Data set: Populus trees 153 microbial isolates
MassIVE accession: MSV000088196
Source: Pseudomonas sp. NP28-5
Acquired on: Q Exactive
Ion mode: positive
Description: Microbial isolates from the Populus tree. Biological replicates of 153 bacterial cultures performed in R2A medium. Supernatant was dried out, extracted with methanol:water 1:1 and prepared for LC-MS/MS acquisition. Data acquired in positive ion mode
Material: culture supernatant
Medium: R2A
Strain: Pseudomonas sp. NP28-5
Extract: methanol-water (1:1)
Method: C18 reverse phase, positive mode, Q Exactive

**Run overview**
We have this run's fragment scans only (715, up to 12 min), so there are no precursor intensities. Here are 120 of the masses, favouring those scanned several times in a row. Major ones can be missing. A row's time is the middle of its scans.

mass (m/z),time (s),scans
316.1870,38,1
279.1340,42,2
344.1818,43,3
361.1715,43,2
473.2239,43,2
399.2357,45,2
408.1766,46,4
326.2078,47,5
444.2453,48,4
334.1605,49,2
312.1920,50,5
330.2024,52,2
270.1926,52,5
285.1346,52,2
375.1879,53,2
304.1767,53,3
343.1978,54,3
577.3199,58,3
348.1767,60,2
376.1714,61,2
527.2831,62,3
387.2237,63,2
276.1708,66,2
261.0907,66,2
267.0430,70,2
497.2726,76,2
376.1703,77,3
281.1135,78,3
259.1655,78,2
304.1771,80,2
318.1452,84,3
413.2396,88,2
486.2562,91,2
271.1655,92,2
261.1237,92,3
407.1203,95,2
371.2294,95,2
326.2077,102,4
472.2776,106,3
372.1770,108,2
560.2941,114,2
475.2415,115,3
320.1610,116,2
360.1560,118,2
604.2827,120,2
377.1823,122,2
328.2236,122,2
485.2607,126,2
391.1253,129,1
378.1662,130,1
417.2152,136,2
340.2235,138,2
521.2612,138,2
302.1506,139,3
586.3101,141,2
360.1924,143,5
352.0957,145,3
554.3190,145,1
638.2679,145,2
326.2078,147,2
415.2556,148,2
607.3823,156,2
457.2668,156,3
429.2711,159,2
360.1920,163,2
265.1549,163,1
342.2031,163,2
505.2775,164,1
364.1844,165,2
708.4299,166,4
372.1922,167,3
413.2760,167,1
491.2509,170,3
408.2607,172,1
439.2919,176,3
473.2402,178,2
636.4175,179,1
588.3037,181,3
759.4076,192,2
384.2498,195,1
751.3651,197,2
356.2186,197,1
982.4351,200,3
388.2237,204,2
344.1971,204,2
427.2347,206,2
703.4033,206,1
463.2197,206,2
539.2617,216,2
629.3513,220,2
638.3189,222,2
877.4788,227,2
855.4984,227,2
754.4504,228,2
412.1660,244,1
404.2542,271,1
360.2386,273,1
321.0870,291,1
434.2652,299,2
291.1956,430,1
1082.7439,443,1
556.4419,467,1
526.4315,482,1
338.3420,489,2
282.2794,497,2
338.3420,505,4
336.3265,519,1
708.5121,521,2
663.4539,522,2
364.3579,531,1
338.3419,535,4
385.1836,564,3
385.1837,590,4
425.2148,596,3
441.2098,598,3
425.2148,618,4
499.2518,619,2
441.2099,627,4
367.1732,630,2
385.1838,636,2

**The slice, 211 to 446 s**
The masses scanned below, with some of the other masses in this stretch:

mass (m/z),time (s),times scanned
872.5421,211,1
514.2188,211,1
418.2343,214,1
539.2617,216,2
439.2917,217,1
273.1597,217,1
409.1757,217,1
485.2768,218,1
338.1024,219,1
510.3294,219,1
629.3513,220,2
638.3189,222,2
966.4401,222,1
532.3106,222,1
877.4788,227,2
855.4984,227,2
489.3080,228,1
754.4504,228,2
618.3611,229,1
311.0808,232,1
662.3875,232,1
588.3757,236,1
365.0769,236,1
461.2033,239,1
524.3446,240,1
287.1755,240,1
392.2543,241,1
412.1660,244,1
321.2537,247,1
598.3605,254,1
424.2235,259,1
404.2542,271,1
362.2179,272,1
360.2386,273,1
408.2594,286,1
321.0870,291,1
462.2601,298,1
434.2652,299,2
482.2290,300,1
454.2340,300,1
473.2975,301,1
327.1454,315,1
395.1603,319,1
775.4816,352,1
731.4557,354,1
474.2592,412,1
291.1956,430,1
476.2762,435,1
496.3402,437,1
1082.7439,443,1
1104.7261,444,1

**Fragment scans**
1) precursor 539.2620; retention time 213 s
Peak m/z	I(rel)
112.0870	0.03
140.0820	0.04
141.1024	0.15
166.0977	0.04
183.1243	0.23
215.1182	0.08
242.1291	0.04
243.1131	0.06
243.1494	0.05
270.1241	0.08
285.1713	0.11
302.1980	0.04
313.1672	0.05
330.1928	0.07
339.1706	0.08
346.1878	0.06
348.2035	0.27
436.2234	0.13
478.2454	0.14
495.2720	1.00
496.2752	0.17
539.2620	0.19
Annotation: Ion C27H35N6O6+, likely [M+H]+ of C27H34N6O6; structure open. Likely class: Carboxylic acids and derivatives.
Assigned peaks: 140.0820 = C6H10N3O+; 141.1024 = C7H13N2O+; 166.0977 = C8H12N3O+; 183.1243 = C8H15N4O+; 215.1182 = C13H15N2O+; 242.1291 = C14H16N3O+; 243.1131 = C14H15N2O2+; 243.1494 = C15H19N2O+; 270.1241 = C15H16N3O2+; 285.1713 = C16H21N4O+; 302.1980 = C16H24N5O+; 313.1672 = C17H21N4O2+; 330.1928 = C17H24N5O2+; 339.1706 = C20H23N2O3+; 346.1878 = C17H24N5O3+ loss of C10H11NO3; 348.2035 = C17H26N5O3+ loss of C10H9NO3; 436.2234 = C25H30N3O4+ loss of C2H5N3O2; 478.2454 = C26H32N5O4+ loss of CH3NO2; 495.2720 = C26H35N6O4+ loss of CO2; 539.2620 = C27H35N6O6+ precursor

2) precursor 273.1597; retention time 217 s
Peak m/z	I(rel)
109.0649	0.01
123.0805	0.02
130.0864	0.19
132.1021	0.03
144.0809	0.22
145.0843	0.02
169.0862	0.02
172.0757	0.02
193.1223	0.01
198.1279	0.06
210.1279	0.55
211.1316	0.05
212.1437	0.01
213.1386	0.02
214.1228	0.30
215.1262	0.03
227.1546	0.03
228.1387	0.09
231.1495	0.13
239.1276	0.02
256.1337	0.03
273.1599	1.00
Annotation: Ion C16H21N2O2+, likely [M+H]+ of C16H20N2O2; structure open.
Assigned peaks: 123.0805 = C8H11O+ loss of C8H10N2O; 130.0864 = C6H12NO2+ loss of C10H9N; 132.1021 = C6H14NO2+ loss of C10H7N; 144.0809 = C10H10N+ loss of C6H11NO2; 198.1279 = C14H16N+ loss of C2H5NO2; 210.1279 = C15H16N+ loss of CH5NO2; 214.1228 = C14H16NO+ loss of C2H5NO; 227.1546 = C15H19N2+ loss of CH2O2; 228.1387 = C15H18NO+ loss of CH3NO; 231.1495 = C14H19N2O+ loss of C2H2O; 256.1337 = C16H18NO2+ loss of NH3; 273.1599 = C16H21N2O2+ precursor

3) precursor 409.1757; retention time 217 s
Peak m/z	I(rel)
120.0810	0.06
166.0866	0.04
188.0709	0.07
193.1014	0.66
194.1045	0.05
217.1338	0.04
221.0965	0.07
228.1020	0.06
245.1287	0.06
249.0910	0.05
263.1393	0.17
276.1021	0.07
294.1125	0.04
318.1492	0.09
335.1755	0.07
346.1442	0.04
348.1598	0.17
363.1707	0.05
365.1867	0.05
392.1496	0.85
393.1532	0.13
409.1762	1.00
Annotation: Ion C23H25N2O5+, likely [M+H]+ of C23H24N2O5; structure open. Likely class: Carboxylic acids and derivatives.
Assigned peaks: 120.0810 = C8H10N+; 166.0866 = C9H12NO2+; 188.0709 = C11H10NO2+; 193.1014 = C15H13+; 217.1338 = C13H17N2O+ loss of C10H8O4; 221.0965 = C16H13O+ loss of C7H12N2O4; 228.1020 = C14H14NO2+ loss of C9H11NO3; 245.1287 = C14H17N2O2+ loss of C9H8O3; 249.0910 = C17H13O2+ loss of C6H12N2O3; 263.1393 = C14H19N2O3+ loss of C9H6O2; 276.1021 = C18H14NO2+ loss of C5H11NO3; 294.1125 = C18H16NO3+ loss of C5H9NO2; 318.1492 = C21H20NO2+ loss of C2H5NO3; 335.1755 = C21H23N2O2+ loss of C2H2O3; 346.1442 = C22H20NO3+ loss of CH5NO2; 348.1598 = C22H22NO3+ loss of CH3NO2; 363.1707 = C22H23N2O3+ loss of CH2O2; 365.1867 = C22H25N2O3+ loss of CO2; 392.1496 = C23H22NO5+ loss of NH3; 409.1762 = C23H25N2O5+ precursor

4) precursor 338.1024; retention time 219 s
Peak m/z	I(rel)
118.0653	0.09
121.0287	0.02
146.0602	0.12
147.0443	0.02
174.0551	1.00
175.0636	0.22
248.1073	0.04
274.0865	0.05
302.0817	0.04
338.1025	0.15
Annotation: Best ion formula, uncertain: C19H16NO5+.
Assigned peaks: 118.0653 = C8H8N+; 146.0602 = C9H8NO+ loss of C10H8O4; 174.0551 = C10H8NO2+ loss of C9H8O3; 175.0636 = C10H9NO2+•; 248.1073 = C17H14NO+ loss of C2H2O4; 274.0865 = C18H12NO2+ loss of CH2O2 + H2O; 302.0817 = C19H12NO3+ loss of 2 H2O; 338.1025 = C19H16NO5+ precursor

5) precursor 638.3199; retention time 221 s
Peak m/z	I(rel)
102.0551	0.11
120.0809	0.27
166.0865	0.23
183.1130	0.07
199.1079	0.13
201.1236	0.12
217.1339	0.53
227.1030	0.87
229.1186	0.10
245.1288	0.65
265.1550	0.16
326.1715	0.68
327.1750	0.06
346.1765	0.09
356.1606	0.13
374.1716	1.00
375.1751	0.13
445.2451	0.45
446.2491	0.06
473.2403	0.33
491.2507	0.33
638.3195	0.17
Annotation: Ion C33H44N5O8+, likely [M+H]+ of C33H43N5O8; structure open.
Assigned peaks: 102.0551 = C4H8NO2+; 120.0809 = C8H10N+; 166.0865 = C9H12NO2+; 183.1130 = C9H15N2O2+; 199.1079 = C9H15N2O3+; 201.1236 = C9H17N2O3+; 217.1339 = C13H17N2O+; 227.1030 = C10H15N2O4+; 229.1186 = C10H17N2O4+; 245.1288 = C14H17N2O2+; 265.1550 = C14H21N2O3+; 326.1715 = C15H24N3O5+; 346.1765 = C18H24N3O4+; 356.1606 = C19H22N3O4+; 374.1716 = C19H24N3O5+; 445.2451 = C23H33N4O5+ loss of C10H11NO3; 473.2403 = C24H33N4O6+ loss of C9H11NO2; 491.2507 = C24H35N4O7+ loss of C9H9NO; 638.3195 = C33H44N5O8+ precursor
Candidates for C33H43N5O8 [M+H]+, with the chance of each: CC(C)C(NC(=O)C(CCC(=O)O)NC(=O)C1CCCN1C(=O)C(N)Cc1ccccc1)C(=O)NC(Cc1ccccc1)C(=O)O (in silico) (0.22); none of these (0.78)

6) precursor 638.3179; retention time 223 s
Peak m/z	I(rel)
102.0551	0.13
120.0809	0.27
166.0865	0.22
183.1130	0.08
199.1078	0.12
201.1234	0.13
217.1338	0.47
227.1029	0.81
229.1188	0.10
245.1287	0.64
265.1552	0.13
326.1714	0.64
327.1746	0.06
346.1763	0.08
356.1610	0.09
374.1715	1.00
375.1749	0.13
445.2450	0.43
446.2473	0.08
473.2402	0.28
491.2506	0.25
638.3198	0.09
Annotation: Ion C33H44N5O8+, likely [M+H]+ of C33H43N5O8; structure open.
Assigned peaks: 102.0551 = C4H8NO2+; 120.0809 = C8H10N+; 166.0865 = C9H12NO2+; 183.1130 = C9H15N2O2+; 199.1078 = C9H15N2O3+; 201.1234 = C9H17N2O3+; 217.1338 = C13H17N2O+; 227.1029 = C10H15N2O4+; 229.1188 = C10H17N2O4+; 245.1287 = C14H17N2O2+; 265.1552 = C14H21N2O3+; 326.1714 = C15H24N3O5+; 346.1763 = C18H24N3O4+; 356.1610 = C19H22N3O4+; 374.1715 = C19H24N3O5+; 445.2450 = C23H33N4O5+ loss of C10H11NO3; 473.2402 = C24H33N4O6+ loss of C9H11NO2; 491.2506 = C24H35N4O7+ loss of C9H9NO; 638.3198 = C33H44N5O8+ precursor
Candidates for C33H43N5O8 [M+H]+, with the chance of each: CC(C)C(NC(=O)C(CCC(=O)O)NC(=O)C1CCCN1C(=O)C(N)Cc1ccccc1)C(=O)NC(Cc1ccccc1)C(=O)O (in silico) (0.22); none of these (0.78)

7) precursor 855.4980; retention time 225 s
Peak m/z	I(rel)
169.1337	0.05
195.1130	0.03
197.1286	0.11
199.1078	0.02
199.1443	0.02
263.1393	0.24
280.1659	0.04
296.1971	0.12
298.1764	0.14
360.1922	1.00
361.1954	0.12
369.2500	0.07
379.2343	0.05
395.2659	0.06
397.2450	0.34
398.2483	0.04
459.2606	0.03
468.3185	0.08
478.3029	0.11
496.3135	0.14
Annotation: Tentatively CC(C)C(NC(=O)C(NC(=O)C1CCCN1C(=O)C(N)C(C)O)C(C)C)C(=O)NC(C(=O)N1CCCC1C(=O)N1CCCC1C(=O)NC(Cc1ccccc1)C(=O)O)C(C)C or a related isomer (C43H66N8O10, [M+H]+). Likely class: Polypeptides.
Assigned peaks: 169.1337 = C9H17N2O+; 197.1286 = C10H17N2O2+; 263.1393 = C14H19N2O3+; 296.1971 = C15H26N3O3+; 298.1764 = C14H24N3O4+

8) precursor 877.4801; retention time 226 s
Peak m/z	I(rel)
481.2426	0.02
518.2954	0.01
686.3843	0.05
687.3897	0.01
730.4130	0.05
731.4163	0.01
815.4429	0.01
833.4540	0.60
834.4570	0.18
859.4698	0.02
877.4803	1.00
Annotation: Comes out with scan 7, and together they fit one molecule, C43H66N8O10, as [M+H]+ there and [M+Na]+ here. So this ion is probably C43H66N8NaO10+.
Assigned peaks: 686.3843 = C32H53N7NaO8+ loss of C11H13NO2; 877.4803 = C43H66N8NaO10+ precursor

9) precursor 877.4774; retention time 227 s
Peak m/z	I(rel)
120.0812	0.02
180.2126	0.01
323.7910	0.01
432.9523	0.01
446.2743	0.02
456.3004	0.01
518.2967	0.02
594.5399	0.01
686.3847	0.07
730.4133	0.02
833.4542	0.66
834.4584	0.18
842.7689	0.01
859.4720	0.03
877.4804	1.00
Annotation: Comes out with scan 7, and the two masses fit one molecule, C43H66N8O10, as [M+H]+ there and [M+Na]+ here. The ion is then C43H66N8NaO10+.
Assigned peaks: 686.3847 = C32H53N7NaO8+ loss of C11H13NO2; 859.4720 = C43H64N8NaO9+ loss of H2O; 877.4804 = C43H66N8NaO10+ precursor

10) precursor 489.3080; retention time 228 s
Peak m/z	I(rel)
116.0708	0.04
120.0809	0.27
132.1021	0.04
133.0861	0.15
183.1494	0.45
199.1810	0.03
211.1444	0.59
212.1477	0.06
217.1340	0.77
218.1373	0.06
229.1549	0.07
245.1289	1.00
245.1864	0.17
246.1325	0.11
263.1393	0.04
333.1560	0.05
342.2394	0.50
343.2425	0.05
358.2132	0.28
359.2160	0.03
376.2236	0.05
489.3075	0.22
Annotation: Ion C26H41N4O5+, likely [M+H]+ of C26H40N4O5; structure open. Likely class: Polypeptides.
Assigned peaks: 120.0809 = C8H10N+; 132.1021 = C6H14NO2+; 183.1494 = C10H19N2O+; 211.1444 = C11H19N2O2+; 217.1340 = C13H17N2O+; 229.1549 = C11H21N2O3+; 245.1289 = C14H17N2O2+; 245.1864 = C12H25N2O3+; 263.1393 = C14H19N2O3+; 333.1560 = C16H21N4O4+ loss of C10H20O; 342.2394 = C17H32N3O4+ loss of C9H9NO; 358.2132 = C20H28N3O3+ loss of C6H13NO2; 376.2236 = C20H30N3O4+ loss of C6H11NO; 489.3075 = C26H41N4O5+ precursor

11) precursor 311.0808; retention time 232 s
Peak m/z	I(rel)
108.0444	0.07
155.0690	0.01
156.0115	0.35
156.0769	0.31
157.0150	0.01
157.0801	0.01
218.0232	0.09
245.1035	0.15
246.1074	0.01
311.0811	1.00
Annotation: C12H14N4O4S, seen as [M+H]+. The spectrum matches Sulfadimethoxine, c1cc(S(=O)(=O)Nc2cc(OC)nc(OC)n2)ccc1N (MSI level 2). Belongs to Benzenoids > Benzene and substituted derivatives.
Assigned peaks: 108.0444 = C6H6NO+; 156.0115 = C6H6NO2S+ from *S(=O)(=O)c1ccc(N)cc1; 156.0769 = C6H10N3O2+ from *Nc1cc(OC)nc(OC)n1; 218.0232 = C6H8N3O4S+ from *S(=O)(=O)Nc1cc(OC)nc(OC)n1; 245.1035 = C12H13N4O2+ loss of H2O2S; 311.0811 = C12H15N4O4S+ precursor

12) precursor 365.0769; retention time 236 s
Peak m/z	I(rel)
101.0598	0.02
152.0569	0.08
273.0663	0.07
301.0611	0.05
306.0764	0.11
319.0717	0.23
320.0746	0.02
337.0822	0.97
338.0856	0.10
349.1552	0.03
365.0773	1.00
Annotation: Ion C19H13N2O6+, likely [M+H]+ of C19H12N2O6; structure open.
Assigned peaks: 273.0663 = C17H9N2O2+ loss of C2H4O4; 306.0764 = C18H12NO4+ loss of CHNO2; 319.0717 = C18H11N2O4+ loss of CH2O2; 337.0822 = C18H13N2O5+ loss of CO; 365.0773 = C19H13N2O6+ precursor

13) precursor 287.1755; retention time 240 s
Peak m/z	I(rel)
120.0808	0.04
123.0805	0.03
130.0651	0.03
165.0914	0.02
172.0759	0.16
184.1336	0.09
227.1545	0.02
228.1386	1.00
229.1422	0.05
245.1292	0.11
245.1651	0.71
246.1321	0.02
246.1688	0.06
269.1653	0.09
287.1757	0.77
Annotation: Ion C17H23N2O2+, likely [M+H]+ of C17H22N2O2; structure open.
Assigned peaks: 172.0759 = C11H10NO+ loss of C6H13NO; 184.1336 = C10H18NO2+ loss of C7H5N; 228.1386 = C15H18NO+ loss of C2H5NO; 245.1292 = C14H17N2O2+ loss of C3H6; 245.1651 = C15H21N2O+ loss of C2H2O; 269.1653 = C17H21N2O+ loss of H2O; 287.1757 = C17H23N2O2+ precursor
Candidates for C17H22N2O2 [M+H]+, with the chance of each: CC(=O)NCCC1=CC2C(CC(C)C)=CC(=O)N=C2C=C1 (0.06); Brocaeloid A, C=CC(C)(C)C1Nc2ccccc2C(=O)C1CNC(C)=O (0.05); CC(=O)N1C(c2ccccc2)CC2(C)NC(=O)CCCC12 (0.04); none of these (0.85)

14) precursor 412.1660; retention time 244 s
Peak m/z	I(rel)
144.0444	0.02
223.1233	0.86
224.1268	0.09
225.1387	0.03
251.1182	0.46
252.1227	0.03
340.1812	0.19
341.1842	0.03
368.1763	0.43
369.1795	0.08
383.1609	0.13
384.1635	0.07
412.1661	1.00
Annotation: Best ion formula, uncertain: C25H22N3O3+.
Assigned peaks: 223.1233 = C15H15N2+ loss of C10H7NO3; 251.1182 = C16H15N2O+ loss of C9H7NO2; 340.1812 = C23H22N3+ loss of C2O3; 368.1763 = C24H22N3O+ loss of CO2; 412.1661 = C25H22N3O3+ precursor

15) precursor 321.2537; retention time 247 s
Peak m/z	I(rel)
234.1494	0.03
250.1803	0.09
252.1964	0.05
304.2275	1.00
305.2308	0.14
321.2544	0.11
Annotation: Ion formula C19H33N2O2+; adduct and structure open.
Assigned peaks: 250.1803 = C15H24NO2+ loss of C4H9N; 252.1964 = C15H26NO2+ loss of C4H7N; 304.2275 = C19H30NO2+ loss of NH3; 321.2544 = C19H33N2O2+ precursor

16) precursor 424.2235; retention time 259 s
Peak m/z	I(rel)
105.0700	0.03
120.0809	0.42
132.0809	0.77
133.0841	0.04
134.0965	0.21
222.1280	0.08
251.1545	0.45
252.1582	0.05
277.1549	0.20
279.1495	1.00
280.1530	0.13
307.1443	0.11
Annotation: Ion C24H30N3O4+, likely [M+H]+ of C24H29N3O4; structure open. Likely class: Carboxylic acids and derivatives.
Assigned peaks: 120.0809 = C8H10N+; 132.0809 = C9H10N+; 134.0965 = C9H12N+; 222.1280 = C16H16N+; 251.1545 = C17H19N2+ loss of C7H11NO4; 277.1549 = C15H21N2O3+ loss of C9H9NO; 279.1495 = C18H19N2O+ loss of C6H11NO3; 307.1443 = C19H19N2O2+ loss of C5H11NO2

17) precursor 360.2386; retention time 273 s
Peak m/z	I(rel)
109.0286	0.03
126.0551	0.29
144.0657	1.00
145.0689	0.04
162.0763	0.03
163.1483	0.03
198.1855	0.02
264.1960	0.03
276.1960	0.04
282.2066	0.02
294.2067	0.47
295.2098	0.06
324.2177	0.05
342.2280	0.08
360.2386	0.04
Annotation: Ion formula C18H34NO6+; adduct and structure open.
Assigned peaks: 126.0551 = C6H8NO2+; 144.0657 = C6H10NO3+; 276.1960 = C17H26NO2+; 294.2067 = C17H28NO3+; 324.2177 = C18H30NO4+ loss of 2 H2O; 342.2280 = C18H32NO5+ loss of H2O; 360.2386 = C18H34NO6+ precursor

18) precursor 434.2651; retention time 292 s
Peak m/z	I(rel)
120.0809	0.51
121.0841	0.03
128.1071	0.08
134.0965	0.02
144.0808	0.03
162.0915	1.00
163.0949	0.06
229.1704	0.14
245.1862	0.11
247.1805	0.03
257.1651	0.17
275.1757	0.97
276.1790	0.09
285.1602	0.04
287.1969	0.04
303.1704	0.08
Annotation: Ion C23H36N3O5+, likely [M+H]+ of C23H35N3O5; structure open.
Assigned peaks: 120.0809 = C8H10N+; 128.1071 = C7H14NO+; 162.0915 = C10H12NO+; 229.1704 = C15H21N2+; 245.1862 = C12H25N2O3+ loss of C11H11NO2; 257.1651 = C16H21N2O+ loss of C7H15NO4; 275.1757 = C16H23N2O2+ loss of C7H13NO3; 303.1704 = C17H23N2O3+ loss of C6H13NO2

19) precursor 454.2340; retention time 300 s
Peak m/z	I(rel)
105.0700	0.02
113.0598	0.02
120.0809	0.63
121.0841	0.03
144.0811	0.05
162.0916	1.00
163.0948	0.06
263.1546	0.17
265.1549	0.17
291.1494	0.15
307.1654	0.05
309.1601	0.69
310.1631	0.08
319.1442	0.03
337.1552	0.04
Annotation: Ion C25H32N3O5+, likely [M+H]+ of C25H31N3O5; structure open. Likely class: Carboxylic acids and derivatives.
Assigned peaks: 120.0809 = C8H10N+; 144.0811 = C10H10N+; 162.0916 = C10H12NO+; 263.1546 = C18H19N2+ loss of C7H13NO5; 265.1549 = C14H21N2O3+ loss of C11H11NO2; 291.1494 = C19H19N2O+ loss of C6H13NO4; 307.1654 = C16H23N2O4+ loss of C9H9NO; 309.1601 = C19H21N2O2+ loss of C6H11NO3; 337.1552 = C20H21N2O3+ loss of C5H11NO2
Candidates for C25H31N3O5 [M+H]+, with the chance of each: CC(C)C(NC(=O)C(Cc1ccccc1)NC(=O)C(Cc1ccccc1)NCC=O)C(=O)O (in silico) (0.13); CC(=O)NC(Cc1ccccc1)C(=O)NC(Cc1ccccc1)C(=O)NC(C(=O)O)C(C)C (in silico) (0.04); none of these (0.83)

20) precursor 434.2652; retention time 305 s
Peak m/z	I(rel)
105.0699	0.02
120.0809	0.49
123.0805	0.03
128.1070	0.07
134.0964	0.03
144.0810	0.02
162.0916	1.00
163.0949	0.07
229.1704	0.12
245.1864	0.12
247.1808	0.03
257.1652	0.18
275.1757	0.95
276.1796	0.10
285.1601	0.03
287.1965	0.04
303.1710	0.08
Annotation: Ion C23H36N3O5+, likely [M+H]+ of C23H35N3O5; structure open.
Assigned peaks: 120.0809 = C8H10N+; 128.1070 = C7H14NO+; 162.0916 = C10H12NO+; 229.1704 = C15H21N2+; 245.1864 = C12H25N2O3+ loss of C11H11NO2; 257.1652 = C16H21N2O+ loss of C7H15NO4; 275.1757 = C16H23N2O2+ loss of C7H13NO3; 303.1710 = C17H23N2O3+ loss of C6H13NO2

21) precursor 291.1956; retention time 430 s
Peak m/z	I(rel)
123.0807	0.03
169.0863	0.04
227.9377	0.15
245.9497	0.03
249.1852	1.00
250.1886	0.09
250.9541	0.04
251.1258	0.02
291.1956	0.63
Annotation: Tentatively Octinoxate, CCCCC(CC)COC(=O)C=Cc1ccc(OC)cc1 or a related isomer (C18H26O3, [M+H]+).
Assigned peaks: 169.0863 = C9H13O3+ loss of C9H14; 249.1852 = C16H25O2+ loss of C2H2O; 291.1956 = C18H27O3+ precursor
Candidates for C18H26O3 [M+H]+, with the chance of each: Octinoxate, CCCCC(CC)COC(=O)C=Cc1ccc(OC)cc1 (0.43); none of these (0.57)

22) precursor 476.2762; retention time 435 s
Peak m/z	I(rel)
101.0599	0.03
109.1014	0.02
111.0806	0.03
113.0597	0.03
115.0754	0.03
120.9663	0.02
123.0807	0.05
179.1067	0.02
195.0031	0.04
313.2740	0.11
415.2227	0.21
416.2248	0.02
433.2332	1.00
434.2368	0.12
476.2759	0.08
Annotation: Level 3: C21H44NO7P | [M+Na]+ | LPE 16:0 or isomer. Compound class: lysophosphatidylethanolamine.
Assigned peaks: 195.0031 = C3H9NaO6P+; 313.2740 = C19H37O3+ loss of C2H7NNaO4P; 415.2227 = C19H37NaO6P+ loss of C2H7NO; 433.2332 = C19H39NaO7P+ loss of C2H5N; 476.2759 = C21H44NNaO7P+ precursor

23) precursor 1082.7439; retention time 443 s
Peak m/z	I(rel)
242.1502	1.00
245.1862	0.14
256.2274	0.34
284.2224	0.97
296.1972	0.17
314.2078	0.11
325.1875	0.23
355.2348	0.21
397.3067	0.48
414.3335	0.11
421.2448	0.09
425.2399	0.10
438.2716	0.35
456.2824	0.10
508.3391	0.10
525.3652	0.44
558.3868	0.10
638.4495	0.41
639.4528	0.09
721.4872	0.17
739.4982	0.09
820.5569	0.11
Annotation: Tentatively Syringafactin A, CCCCCCCC(O)CC(=O)NC(CC(C)C)C(=O)NC(CC(C)C)C(=O)NC(CCC(N)=O)C(=O)NC(CC(C)C)C(=O)NC(C(=O)NC(C(=O)NC(CC(C)C)C(=O)NC(CC(C)C)C(=O)O)C(C)C)C(C)O or a related isomer (C54H99N9O13, [M+H]+).
Assigned peaks: 242.1502 = C11H20N3O3+; 245.1862 = C12H25N2O3+; 256.2274 = C15H30NO2+; 284.2224 = C16H30NO3+; 296.1972 = C15H26N3O3+; 314.2078 = C15H28N3O4+

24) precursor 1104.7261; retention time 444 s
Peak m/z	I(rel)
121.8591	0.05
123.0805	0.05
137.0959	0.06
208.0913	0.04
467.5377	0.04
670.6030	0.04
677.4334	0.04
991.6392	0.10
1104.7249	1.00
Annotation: Elutes with scan 23, and the two masses fit one molecule, C54H99N9O13, as [M+H]+ there and [M+Na]+ here. The ion is then C54H99N9NaO13+.
Assigned peaks: 123.0805 = C8H11O+; 137.0959 = C9H13O+; 991.6392 = C48H88N8NaO12+ loss of C6H11NO; 1104.7249 = C54H99N9NaO13+ precursor

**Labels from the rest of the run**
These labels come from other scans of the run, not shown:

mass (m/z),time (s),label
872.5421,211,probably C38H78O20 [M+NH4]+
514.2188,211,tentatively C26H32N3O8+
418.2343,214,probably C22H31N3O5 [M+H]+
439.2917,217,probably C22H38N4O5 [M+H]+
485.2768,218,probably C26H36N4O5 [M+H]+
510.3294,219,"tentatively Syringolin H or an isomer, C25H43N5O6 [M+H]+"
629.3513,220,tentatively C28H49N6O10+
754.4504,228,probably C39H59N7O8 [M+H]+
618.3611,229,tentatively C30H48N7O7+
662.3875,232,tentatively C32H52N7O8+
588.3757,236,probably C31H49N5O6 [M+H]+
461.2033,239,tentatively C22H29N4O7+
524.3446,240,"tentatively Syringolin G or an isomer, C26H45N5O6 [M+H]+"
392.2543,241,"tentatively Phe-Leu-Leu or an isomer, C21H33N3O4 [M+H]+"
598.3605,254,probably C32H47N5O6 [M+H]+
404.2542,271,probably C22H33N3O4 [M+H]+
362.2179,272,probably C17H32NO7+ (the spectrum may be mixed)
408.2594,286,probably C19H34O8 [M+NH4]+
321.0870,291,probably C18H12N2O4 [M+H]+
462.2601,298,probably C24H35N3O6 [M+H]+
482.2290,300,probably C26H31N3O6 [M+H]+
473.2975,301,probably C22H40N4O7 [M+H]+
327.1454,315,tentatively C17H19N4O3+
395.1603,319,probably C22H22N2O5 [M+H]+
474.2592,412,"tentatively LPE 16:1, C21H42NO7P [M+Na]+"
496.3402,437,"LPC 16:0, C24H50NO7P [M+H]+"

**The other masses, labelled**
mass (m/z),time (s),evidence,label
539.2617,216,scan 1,probably C27H34N6O6 [M+H]+
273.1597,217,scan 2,probably C16H20N2O2 [M+H]+
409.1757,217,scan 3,probably C23H24N2O5 [M+H]+
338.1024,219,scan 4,tentatively C19H16NO5+
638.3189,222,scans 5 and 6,probably C33H43N5O8 [M+H]+
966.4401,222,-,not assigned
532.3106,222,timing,probably [M+Na]+ of the molecule that gives 510.3294 (tentatively Syringolin H or an isomer)
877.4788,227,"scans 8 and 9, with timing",probably [M+Na]+ of the molecule that gives 855.4984 (C43H66N8O10)
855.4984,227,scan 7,"tentatively CC(C)C(NC(=O)C(NC(=O)C1CCCN1C(=O)C(N)C(C)O)C(C)C)C(=O)NC(C(=O)N1CCCC1C(=O)N1CCCC1C(=O)NC(Cc1ccccc1)C(=O)O)C(C)C or an isomer, C43H66N8O10 [M+H]+"
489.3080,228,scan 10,probably C26H40N4O5 [M+H]+
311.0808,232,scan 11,"putatively Sulfadimethoxine, C12H14N4O4S [M+H]+, often an added standard"
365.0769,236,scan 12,probably C19H12N2O6 [M+H]+
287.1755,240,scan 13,probably C17H22N2O2 [M+H]+
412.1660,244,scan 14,tentatively C25H22N3O3+
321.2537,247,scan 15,C19H33N2O2+
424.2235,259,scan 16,probably C24H29N3O4 [M+H]+
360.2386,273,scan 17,C18H34NO6+
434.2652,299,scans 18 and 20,probably C23H35N3O5 [M+H]+
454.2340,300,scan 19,probably C25H31N3O5 [M+H]+
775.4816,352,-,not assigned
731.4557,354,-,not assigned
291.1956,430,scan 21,"tentatively Octinoxate or an isomer, C18H26O3 [M+H]+, usually a lab contaminant"
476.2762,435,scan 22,"tentatively LPE 16:0 or an isomer, C21H44NO7P [M+Na]+"
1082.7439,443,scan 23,"tentatively Syringafactin A or an isomer, C54H99N9O13 [M+H]+"
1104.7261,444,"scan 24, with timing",probably [M+Na]+ of the molecule that gives 1082.7439 (tentatively Syringafactin A or an isomer)

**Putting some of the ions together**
- At 219 s, 2 masses probably come from one molecule, tentatively Syringolin H or an isomer (C25H43N5O6): 510.3294 [M+H]+ and 532.3106 [M+Na]+.
- At 227 s, 2 masses probably come from one molecule, tentatively CC(C)C(NC(=O)C(NC(=O)C1CCCN1C(=O)C(N)C(C)O)C(C)C)C(=O)NC(C(=O)N1CCCC1C(=O)N1CCCC1C(=O)NC(Cc1ccccc1)C(=O)O)C(C)C or an isomer (C43H66N8O10): 855.4984 [M+H]+ and 877.4788 [M+Na]+.
- At 443 s, 2 masses probably come from one molecule, tentatively Syringafactin A or an isomer (C54H99N9O13): 1082.7439 [M+H]+ and 1104.7261 [M+Na]+.